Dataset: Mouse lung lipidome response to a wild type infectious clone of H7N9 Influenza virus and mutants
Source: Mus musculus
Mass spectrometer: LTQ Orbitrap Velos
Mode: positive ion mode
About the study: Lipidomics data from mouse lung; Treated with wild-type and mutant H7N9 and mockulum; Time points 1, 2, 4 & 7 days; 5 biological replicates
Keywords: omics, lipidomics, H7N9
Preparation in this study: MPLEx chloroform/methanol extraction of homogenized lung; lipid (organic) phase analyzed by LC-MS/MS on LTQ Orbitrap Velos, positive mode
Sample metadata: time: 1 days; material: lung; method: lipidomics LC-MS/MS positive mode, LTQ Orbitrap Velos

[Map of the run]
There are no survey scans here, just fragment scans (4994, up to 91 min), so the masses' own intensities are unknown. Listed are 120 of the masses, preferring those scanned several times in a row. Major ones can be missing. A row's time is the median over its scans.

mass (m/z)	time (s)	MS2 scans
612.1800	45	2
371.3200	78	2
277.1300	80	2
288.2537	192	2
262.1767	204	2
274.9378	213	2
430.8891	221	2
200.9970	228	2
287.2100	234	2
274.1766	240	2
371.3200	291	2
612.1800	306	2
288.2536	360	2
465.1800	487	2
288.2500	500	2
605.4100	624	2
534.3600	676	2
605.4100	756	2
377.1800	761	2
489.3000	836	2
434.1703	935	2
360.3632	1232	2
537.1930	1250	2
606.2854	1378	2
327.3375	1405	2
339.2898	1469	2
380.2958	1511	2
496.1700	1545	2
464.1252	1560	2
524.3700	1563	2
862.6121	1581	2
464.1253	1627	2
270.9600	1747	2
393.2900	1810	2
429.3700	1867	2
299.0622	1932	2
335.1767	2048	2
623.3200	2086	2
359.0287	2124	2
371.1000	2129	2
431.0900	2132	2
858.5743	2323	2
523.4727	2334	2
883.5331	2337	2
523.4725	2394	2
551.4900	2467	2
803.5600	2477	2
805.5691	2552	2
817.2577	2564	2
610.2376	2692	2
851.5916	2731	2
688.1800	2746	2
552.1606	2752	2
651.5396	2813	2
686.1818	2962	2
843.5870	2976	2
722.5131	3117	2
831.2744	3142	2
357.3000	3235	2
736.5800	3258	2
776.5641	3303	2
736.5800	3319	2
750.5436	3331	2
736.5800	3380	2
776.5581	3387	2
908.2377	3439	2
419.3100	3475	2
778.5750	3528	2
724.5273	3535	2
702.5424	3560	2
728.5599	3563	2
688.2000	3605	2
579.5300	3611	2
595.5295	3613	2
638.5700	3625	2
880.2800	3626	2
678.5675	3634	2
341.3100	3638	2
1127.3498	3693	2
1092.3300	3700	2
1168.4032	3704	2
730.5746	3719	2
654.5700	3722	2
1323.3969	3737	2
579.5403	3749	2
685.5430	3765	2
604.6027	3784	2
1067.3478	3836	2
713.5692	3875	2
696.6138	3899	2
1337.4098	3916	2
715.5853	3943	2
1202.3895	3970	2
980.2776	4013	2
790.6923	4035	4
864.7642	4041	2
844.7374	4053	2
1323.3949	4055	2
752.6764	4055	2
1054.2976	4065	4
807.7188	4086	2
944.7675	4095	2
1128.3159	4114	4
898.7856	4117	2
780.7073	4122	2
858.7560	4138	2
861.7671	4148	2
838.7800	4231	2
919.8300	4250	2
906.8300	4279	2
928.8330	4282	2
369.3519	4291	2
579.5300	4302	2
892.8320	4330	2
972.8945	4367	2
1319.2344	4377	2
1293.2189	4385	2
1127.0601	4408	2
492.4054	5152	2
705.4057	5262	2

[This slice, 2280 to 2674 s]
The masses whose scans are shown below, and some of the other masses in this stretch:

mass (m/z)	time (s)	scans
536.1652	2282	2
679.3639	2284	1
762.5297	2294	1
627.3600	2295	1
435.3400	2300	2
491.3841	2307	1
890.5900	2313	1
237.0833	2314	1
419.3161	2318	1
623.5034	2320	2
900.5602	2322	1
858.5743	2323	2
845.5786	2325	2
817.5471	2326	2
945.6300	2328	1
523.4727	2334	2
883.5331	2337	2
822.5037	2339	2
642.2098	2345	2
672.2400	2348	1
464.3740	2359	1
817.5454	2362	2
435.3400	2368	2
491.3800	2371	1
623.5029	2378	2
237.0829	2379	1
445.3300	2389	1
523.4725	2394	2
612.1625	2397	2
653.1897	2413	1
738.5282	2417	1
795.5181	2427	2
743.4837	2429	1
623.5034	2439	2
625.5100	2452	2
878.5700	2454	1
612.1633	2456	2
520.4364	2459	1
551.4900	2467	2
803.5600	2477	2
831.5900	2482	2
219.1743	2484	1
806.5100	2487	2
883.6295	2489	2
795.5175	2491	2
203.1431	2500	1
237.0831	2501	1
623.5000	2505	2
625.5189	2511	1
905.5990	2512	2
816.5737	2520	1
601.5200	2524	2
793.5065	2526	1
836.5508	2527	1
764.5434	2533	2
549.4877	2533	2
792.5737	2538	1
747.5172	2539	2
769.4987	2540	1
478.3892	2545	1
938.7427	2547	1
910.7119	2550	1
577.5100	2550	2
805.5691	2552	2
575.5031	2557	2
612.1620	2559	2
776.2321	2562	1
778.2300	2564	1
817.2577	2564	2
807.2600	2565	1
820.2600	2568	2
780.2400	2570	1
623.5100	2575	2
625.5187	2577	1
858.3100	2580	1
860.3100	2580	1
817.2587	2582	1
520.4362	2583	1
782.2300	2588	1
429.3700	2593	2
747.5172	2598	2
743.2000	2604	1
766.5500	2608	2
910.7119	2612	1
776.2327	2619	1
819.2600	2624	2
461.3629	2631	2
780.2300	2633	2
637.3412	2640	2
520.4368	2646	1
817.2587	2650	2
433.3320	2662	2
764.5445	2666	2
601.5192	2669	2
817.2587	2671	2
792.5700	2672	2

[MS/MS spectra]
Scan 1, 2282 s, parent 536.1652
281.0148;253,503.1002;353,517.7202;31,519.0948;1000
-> Reads as siloxane background ion. This scan alone may not settle the call.

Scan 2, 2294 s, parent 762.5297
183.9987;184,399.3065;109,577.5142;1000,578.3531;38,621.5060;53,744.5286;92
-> Tentative composition C40H77NO10P+.
Peak formulas, by exact mass:
m/z 399.3065 C30H39+

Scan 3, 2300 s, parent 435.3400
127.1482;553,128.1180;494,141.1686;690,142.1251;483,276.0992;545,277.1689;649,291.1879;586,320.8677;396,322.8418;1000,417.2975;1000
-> By mass alone: 128.1180 C6H14N3+, 127.1482 C9H19+.

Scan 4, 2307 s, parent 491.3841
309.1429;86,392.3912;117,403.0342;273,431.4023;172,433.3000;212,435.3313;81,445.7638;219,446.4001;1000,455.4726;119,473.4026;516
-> Tentative composition C29H51N2O4+. This scan alone may not settle the call. Much of the strong signal is not assigned to this ion.

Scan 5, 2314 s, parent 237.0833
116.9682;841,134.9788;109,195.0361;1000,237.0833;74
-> Reads as inorganic or metal-containing ion.

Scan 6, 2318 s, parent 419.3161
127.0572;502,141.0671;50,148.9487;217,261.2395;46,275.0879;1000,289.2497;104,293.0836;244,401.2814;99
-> Tentative composition C26H43O4+. This scan alone may not settle the call. Much of the strong signal is not assigned to this ion.

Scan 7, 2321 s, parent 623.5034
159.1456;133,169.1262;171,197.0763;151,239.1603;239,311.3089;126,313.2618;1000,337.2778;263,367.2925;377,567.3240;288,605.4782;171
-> Ion formula C41H67O4+; adduct and structure open. This scan alone may not settle the call. Much of the strong signal is not assigned to this ion.

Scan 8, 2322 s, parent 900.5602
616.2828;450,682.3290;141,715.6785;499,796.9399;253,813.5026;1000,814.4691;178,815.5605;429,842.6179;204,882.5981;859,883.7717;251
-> Tentative composition C47H83NO13P+. Another ion of the same compound would help confirm this.

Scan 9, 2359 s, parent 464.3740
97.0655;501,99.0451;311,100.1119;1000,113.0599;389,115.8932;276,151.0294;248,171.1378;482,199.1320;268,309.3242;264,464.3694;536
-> Tentative composition C28H50NO4+.
Peak formulas, by exact mass:
m/z 97.0655 C6H9O+
m/z 99.0451 C5H7O2+
m/z 100.1119 C6H14N+
m/z 113.0599 C6H9O2+
m/z 171.1378 C10H19O2+
m/z 464.3694 C28H50NO4+ precursor

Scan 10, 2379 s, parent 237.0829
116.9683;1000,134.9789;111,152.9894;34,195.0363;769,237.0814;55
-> Reads as inorganic or metal-containing ion.

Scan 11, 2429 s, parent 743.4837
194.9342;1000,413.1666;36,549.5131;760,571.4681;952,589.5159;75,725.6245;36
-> Tentative composition C38H73NaO10P+.

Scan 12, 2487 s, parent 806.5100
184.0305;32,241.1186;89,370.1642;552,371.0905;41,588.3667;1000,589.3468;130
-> C48H69N3NaO6+; most likely C48H69N3O6 as [M+Na]+. No structure assigned. Likely class: Benzene and substituted derivatives. This scan alone may not settle the call.
Peak formulas, by exact mass:
m/z 241.1186 C11H17N2O4+
m/z 371.0905 C21H16NaO5+
m/z 588.3667 C35H51NNaO5+

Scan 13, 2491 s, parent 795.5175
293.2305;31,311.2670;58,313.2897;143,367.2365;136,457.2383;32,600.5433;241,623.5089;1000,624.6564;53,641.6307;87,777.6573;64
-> Tentative composition C44H76O10P+.

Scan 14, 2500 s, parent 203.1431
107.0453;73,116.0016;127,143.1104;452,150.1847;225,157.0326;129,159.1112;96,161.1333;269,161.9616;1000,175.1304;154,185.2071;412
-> Mass differences fit C2H2O to 161.1333. By mass alone: 161.1333 C12H17+.

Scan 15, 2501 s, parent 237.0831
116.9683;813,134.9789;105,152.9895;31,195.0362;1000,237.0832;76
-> Reads as inorganic or metal-containing ion.

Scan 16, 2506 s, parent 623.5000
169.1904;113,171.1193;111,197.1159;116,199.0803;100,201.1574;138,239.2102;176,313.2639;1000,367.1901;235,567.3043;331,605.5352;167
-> Tentative composition C39H68NaO4+. Another ion of the same compound would help confirm this. Much of the strong signal is not assigned to this ion.

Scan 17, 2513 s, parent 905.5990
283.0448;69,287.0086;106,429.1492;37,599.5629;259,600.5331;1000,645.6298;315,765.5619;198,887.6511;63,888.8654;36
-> A weak lead: PI 38:4, C47H83O13P, [M+NH4]+. The selected precursor is its M+1 isotope peak.

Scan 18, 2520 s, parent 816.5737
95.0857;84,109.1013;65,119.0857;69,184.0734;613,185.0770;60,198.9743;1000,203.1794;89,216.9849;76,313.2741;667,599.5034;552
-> By mass alone: 119.0857 C9H11+, 109.1013 C8H13+, 95.0857 C7H11+.

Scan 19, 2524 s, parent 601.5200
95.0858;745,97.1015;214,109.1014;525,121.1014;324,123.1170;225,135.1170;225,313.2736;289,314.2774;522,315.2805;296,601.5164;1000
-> By mass alone: 135.1170 C10H15+, 123.1170 C9H15+, 121.1014 C9H13+, 109.1014 C8H13+, 97.1015 C7H13+, 95.0858 C7H11+.

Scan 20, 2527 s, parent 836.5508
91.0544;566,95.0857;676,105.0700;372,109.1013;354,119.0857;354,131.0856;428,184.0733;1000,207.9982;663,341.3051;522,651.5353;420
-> By mass alone: 131.0856 C10H11+, 119.0857 C9H11+, 109.1013 C8H13+, 105.0700 C8H9+, 95.0857 C7H11+, 91.0544 C7H7+.

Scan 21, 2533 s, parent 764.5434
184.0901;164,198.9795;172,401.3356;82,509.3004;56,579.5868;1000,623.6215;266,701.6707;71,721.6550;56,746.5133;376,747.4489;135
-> Tentative composition C40H79NO10P+.
Peak formulas, by exact mass:
m/z 198.9795 C7H4O5P+
m/z 746.5133 C40H75O10P+•

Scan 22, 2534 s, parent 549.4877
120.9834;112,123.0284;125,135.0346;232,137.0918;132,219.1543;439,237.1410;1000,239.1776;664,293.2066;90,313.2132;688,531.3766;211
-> Ion formula C35H65O4+; adduct and structure open. This scan alone may not settle the call.

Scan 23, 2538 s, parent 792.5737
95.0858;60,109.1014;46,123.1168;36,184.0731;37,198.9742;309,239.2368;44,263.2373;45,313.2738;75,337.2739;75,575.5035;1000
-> Tentative composition C42H83NO10P+.
Peak formulas, by exact mass:
m/z 95.0858 C7H11+
m/z 109.1014 C8H13+
m/z 239.2368 C16H31O+
m/z 263.2373 C18H31O+
m/z 313.2738 C19H37O3+
m/z 337.2739 C21H37O3+
m/z 575.5035 C37H67O4+

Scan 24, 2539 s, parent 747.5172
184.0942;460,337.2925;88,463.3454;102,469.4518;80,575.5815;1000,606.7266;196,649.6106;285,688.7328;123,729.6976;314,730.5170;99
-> Tentative composition C40H76O10P+. This scan alone may not settle the call.

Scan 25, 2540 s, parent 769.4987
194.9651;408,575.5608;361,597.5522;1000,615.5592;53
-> C40H75NaO10P+; most likely C40H75O10P as [M+Na]+. No structure assigned. Likely class: Glycerophospholipids. This scan alone may not settle the call.
Peak formulas, by exact mass:
m/z 615.5592 C37H75O6+

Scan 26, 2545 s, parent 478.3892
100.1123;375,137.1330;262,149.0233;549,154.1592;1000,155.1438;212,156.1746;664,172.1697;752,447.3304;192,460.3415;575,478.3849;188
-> Tentative composition C29H52NO4+. This scan alone may not settle the call.
Peak formulas, by exact mass:
m/z 100.1123 C6H14N+
m/z 137.1330 C10H17+
m/z 149.0233 C8H5O3+
m/z 154.1592 C10H20N+
m/z 155.1438 C10H19O+
m/z 156.1746 C10H22N+
m/z 172.1697 C10H22NO+
m/z 478.3849 C29H52NO4+ precursor

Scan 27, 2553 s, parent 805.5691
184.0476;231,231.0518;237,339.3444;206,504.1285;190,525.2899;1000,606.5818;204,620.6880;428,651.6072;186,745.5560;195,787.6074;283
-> Tentative composition C42H82N2O10P+. This scan alone may not settle the call.

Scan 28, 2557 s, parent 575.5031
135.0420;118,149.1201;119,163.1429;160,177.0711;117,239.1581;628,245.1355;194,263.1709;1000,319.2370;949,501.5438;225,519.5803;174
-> Ion formula C37H67O4+; adduct and structure open. This scan alone may not settle the call.

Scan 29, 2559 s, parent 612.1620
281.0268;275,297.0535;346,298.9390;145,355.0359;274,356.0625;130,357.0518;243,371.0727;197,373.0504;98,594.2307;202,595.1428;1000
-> Reads as siloxane background ion. This scan alone may not settle the call.

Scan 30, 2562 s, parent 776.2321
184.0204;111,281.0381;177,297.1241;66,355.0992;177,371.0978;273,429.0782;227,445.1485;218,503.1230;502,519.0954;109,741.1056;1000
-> Reads as siloxane background ion. This scan alone may not settle the call.

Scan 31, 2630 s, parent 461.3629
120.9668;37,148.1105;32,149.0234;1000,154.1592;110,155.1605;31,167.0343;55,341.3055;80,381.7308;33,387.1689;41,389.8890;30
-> C29H49O4+; most likely C29H48O4 as [M+H]+. No structure assigned. Likely class: Benzene and substituted derivatives. This scan alone may not settle the call.
Ranked candidates for C29H48O4 [M+H]+:
1-O-decyl 2-O-undecyl benzene-1,2-dicarboxylate, CCCCCCCCCCCOC(=O)c1ccccc1C(=O)OCCCCCCCCCC (0.16)
2-henicosoxycarbonylbenzoic acid, CCCCCCCCCCCCCCCCCCCCCOC(=O)c1ccccc1C(=O)O (0.06)
1-O-decyl 2-O-(9-methyldecyl) benzene-1,2-dicarboxylate, CCCCCCCCCCOC(=O)c1ccccc1C(=O)OCCCCCCCCC(C)C (0.03)
other (0.75)
Peak formulas, by exact mass:
m/z 149.0234 C8H5O3+
m/z 167.0343 C8H7O4+
m/z 341.3055 C21H41O3+

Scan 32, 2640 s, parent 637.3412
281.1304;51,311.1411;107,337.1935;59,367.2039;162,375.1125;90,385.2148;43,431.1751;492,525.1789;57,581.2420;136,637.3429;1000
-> Candidate ion formulas, none certain: C34H55O7P2+ 0.32.

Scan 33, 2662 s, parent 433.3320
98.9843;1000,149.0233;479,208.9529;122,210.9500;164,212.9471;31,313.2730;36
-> Tentative composition C27H45O4+. Much of the strong signal is not assigned to this ion.

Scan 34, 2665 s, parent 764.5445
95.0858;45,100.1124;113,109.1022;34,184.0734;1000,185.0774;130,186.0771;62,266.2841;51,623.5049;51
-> Probably PS 34:0, C40H78NO10P, as [M+H]+. This scan alone may not settle the call.
Peak formulas, by exact mass:
m/z 95.0858 C7H11+
m/z 100.1124 C6H14N+
m/z 184.0734 C5H15NO4P+
m/z 266.2841 C18H36N+

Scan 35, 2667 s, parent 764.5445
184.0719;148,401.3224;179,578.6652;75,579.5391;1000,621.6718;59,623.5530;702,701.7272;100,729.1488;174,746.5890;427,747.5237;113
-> phosphatidylserine; PS 34:0; C40H78NO10P; [M+H]+. Only the total of carbons and double bonds is known.
Peak formulas, by exact mass:
m/z 401.3224 C30H41+
m/z 623.5530 C39H76O3P+

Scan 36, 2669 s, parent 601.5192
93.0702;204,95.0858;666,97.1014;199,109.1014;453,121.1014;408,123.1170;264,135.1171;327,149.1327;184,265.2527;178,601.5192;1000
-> C39H69O4+; most likely C39H70O5 as [M+H-H2O]+. No structure assigned.
Peak formulas, by exact mass:
m/z 93.0702 C7H9+
m/z 95.0858 C7H11+
m/z 97.1014 C7H13+
m/z 109.1014 C8H13+
m/z 121.1014 C9H13+
m/z 123.1170 C9H15+
m/z 135.1171 C10H15+
m/z 149.1327 C11H17+
m/z 265.2527 C18H33O+
m/z 601.5192 C39H69O4+ precursor

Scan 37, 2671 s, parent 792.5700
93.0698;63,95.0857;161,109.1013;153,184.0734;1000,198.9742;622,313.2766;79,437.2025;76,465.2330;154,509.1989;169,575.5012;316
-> By mass alone: 109.1013 C8H13+, 95.0857 C7H11+, 93.0698 C7H9+.

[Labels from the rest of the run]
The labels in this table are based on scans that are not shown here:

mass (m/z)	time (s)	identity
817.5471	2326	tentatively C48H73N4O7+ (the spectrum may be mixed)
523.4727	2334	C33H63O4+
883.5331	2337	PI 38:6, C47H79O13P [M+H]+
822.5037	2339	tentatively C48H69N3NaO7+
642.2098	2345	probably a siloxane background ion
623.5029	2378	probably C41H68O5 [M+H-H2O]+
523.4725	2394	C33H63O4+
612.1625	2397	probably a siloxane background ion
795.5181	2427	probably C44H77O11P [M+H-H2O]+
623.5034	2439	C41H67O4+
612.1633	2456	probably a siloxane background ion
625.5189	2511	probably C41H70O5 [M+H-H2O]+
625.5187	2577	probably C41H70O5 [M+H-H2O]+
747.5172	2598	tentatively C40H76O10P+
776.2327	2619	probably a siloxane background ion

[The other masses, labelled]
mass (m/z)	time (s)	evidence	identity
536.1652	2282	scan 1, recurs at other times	probably a siloxane background ion (perhaps background, or a peak's tail)
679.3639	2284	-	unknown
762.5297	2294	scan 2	tentatively C40H77NO10P+
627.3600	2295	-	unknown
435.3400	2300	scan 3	unknown
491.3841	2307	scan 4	tentatively C29H51N2O4+ (the spectrum may be mixed)
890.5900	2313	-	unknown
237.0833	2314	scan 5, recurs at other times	probably an inorganic or metal-containing ion (perhaps background, or a peak's tail)
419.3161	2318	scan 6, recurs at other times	tentatively C26H43O4+ (the spectrum may be mixed) (perhaps background, or a peak's tail)
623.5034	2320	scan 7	probably C41H67O4+ (the spectrum may be mixed)
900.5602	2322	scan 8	tentatively C47H83NO13P+
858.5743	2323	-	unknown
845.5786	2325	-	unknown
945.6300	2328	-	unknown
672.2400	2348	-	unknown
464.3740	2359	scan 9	tentatively C28H50NO4+
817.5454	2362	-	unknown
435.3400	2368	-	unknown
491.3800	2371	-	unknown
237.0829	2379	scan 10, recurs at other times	probably an inorganic or metal-containing ion (perhaps background, or a peak's tail)
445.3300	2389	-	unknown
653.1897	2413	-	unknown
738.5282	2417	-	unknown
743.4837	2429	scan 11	tentatively C38H73NaO10P+
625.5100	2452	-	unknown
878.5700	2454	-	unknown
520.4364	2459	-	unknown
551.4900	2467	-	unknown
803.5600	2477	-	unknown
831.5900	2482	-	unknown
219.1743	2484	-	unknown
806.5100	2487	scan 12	probably C48H69N3O6 [M+Na]+
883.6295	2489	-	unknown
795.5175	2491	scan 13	tentatively C44H76O10P+
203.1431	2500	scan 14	unknown
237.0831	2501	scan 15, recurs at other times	probably an inorganic or metal-containing ion (perhaps background, or a peak's tail)
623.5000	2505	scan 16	tentatively C39H68NaO4+ (the spectrum may be mixed)
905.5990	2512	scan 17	perhaps an isotope peak of C47H87NO13P+
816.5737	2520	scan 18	unknown
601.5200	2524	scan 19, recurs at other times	unknown (perhaps background, or a peak's tail)
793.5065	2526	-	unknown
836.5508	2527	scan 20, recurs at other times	unknown (perhaps background, or a peak's tail)
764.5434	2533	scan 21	tentatively C40H79NO10P+
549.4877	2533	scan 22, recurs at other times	probably C35H65O4+ (perhaps background, or a peak's tail)
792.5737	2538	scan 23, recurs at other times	tentatively C42H83NO10P+ (perhaps background, or a peak's tail)
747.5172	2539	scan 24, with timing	probably [M+H]+ of the molecule that gives 769.4987 (C40H75O10P)
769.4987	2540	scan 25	probably C40H75O10P [M+Na]+
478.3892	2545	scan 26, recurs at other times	tentatively C29H52NO4+ (perhaps background, or a peak's tail)
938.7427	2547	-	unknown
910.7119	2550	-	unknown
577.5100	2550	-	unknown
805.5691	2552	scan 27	tentatively C42H82N2O10P+
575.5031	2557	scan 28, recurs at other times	probably C37H67O4+ (perhaps background, or a peak's tail)
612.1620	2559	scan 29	probably a siloxane background ion
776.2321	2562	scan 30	probably a siloxane background ion
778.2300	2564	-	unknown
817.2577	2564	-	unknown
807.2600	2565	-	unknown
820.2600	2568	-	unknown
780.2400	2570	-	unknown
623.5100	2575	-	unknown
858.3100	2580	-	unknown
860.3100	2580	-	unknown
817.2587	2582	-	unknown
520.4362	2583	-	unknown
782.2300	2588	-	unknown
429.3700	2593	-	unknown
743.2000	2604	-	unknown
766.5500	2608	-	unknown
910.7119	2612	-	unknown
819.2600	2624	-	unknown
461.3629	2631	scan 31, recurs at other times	probably C29H48O4 [M+H]+ (perhaps background, or a peak's tail)
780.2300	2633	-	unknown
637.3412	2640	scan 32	unknown
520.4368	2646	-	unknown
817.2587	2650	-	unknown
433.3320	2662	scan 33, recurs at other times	tentatively C27H45O4+ (the spectrum may be mixed) (perhaps background, or a peak's tail)
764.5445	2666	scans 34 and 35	likely PS 34:0, C40H78NO10P [M+H]+
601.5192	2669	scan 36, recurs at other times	probably C39H70O5 [M+H-H2O]+ (perhaps background, or a peak's tail)
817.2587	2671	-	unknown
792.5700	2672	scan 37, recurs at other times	unknown (perhaps background, or a peak's tail)

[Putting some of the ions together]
- At 2540 s, 2 masses probably come from one molecule, C40H75O10P: 769.4987 [M+Na]+ and 747.5172 [M+H]+.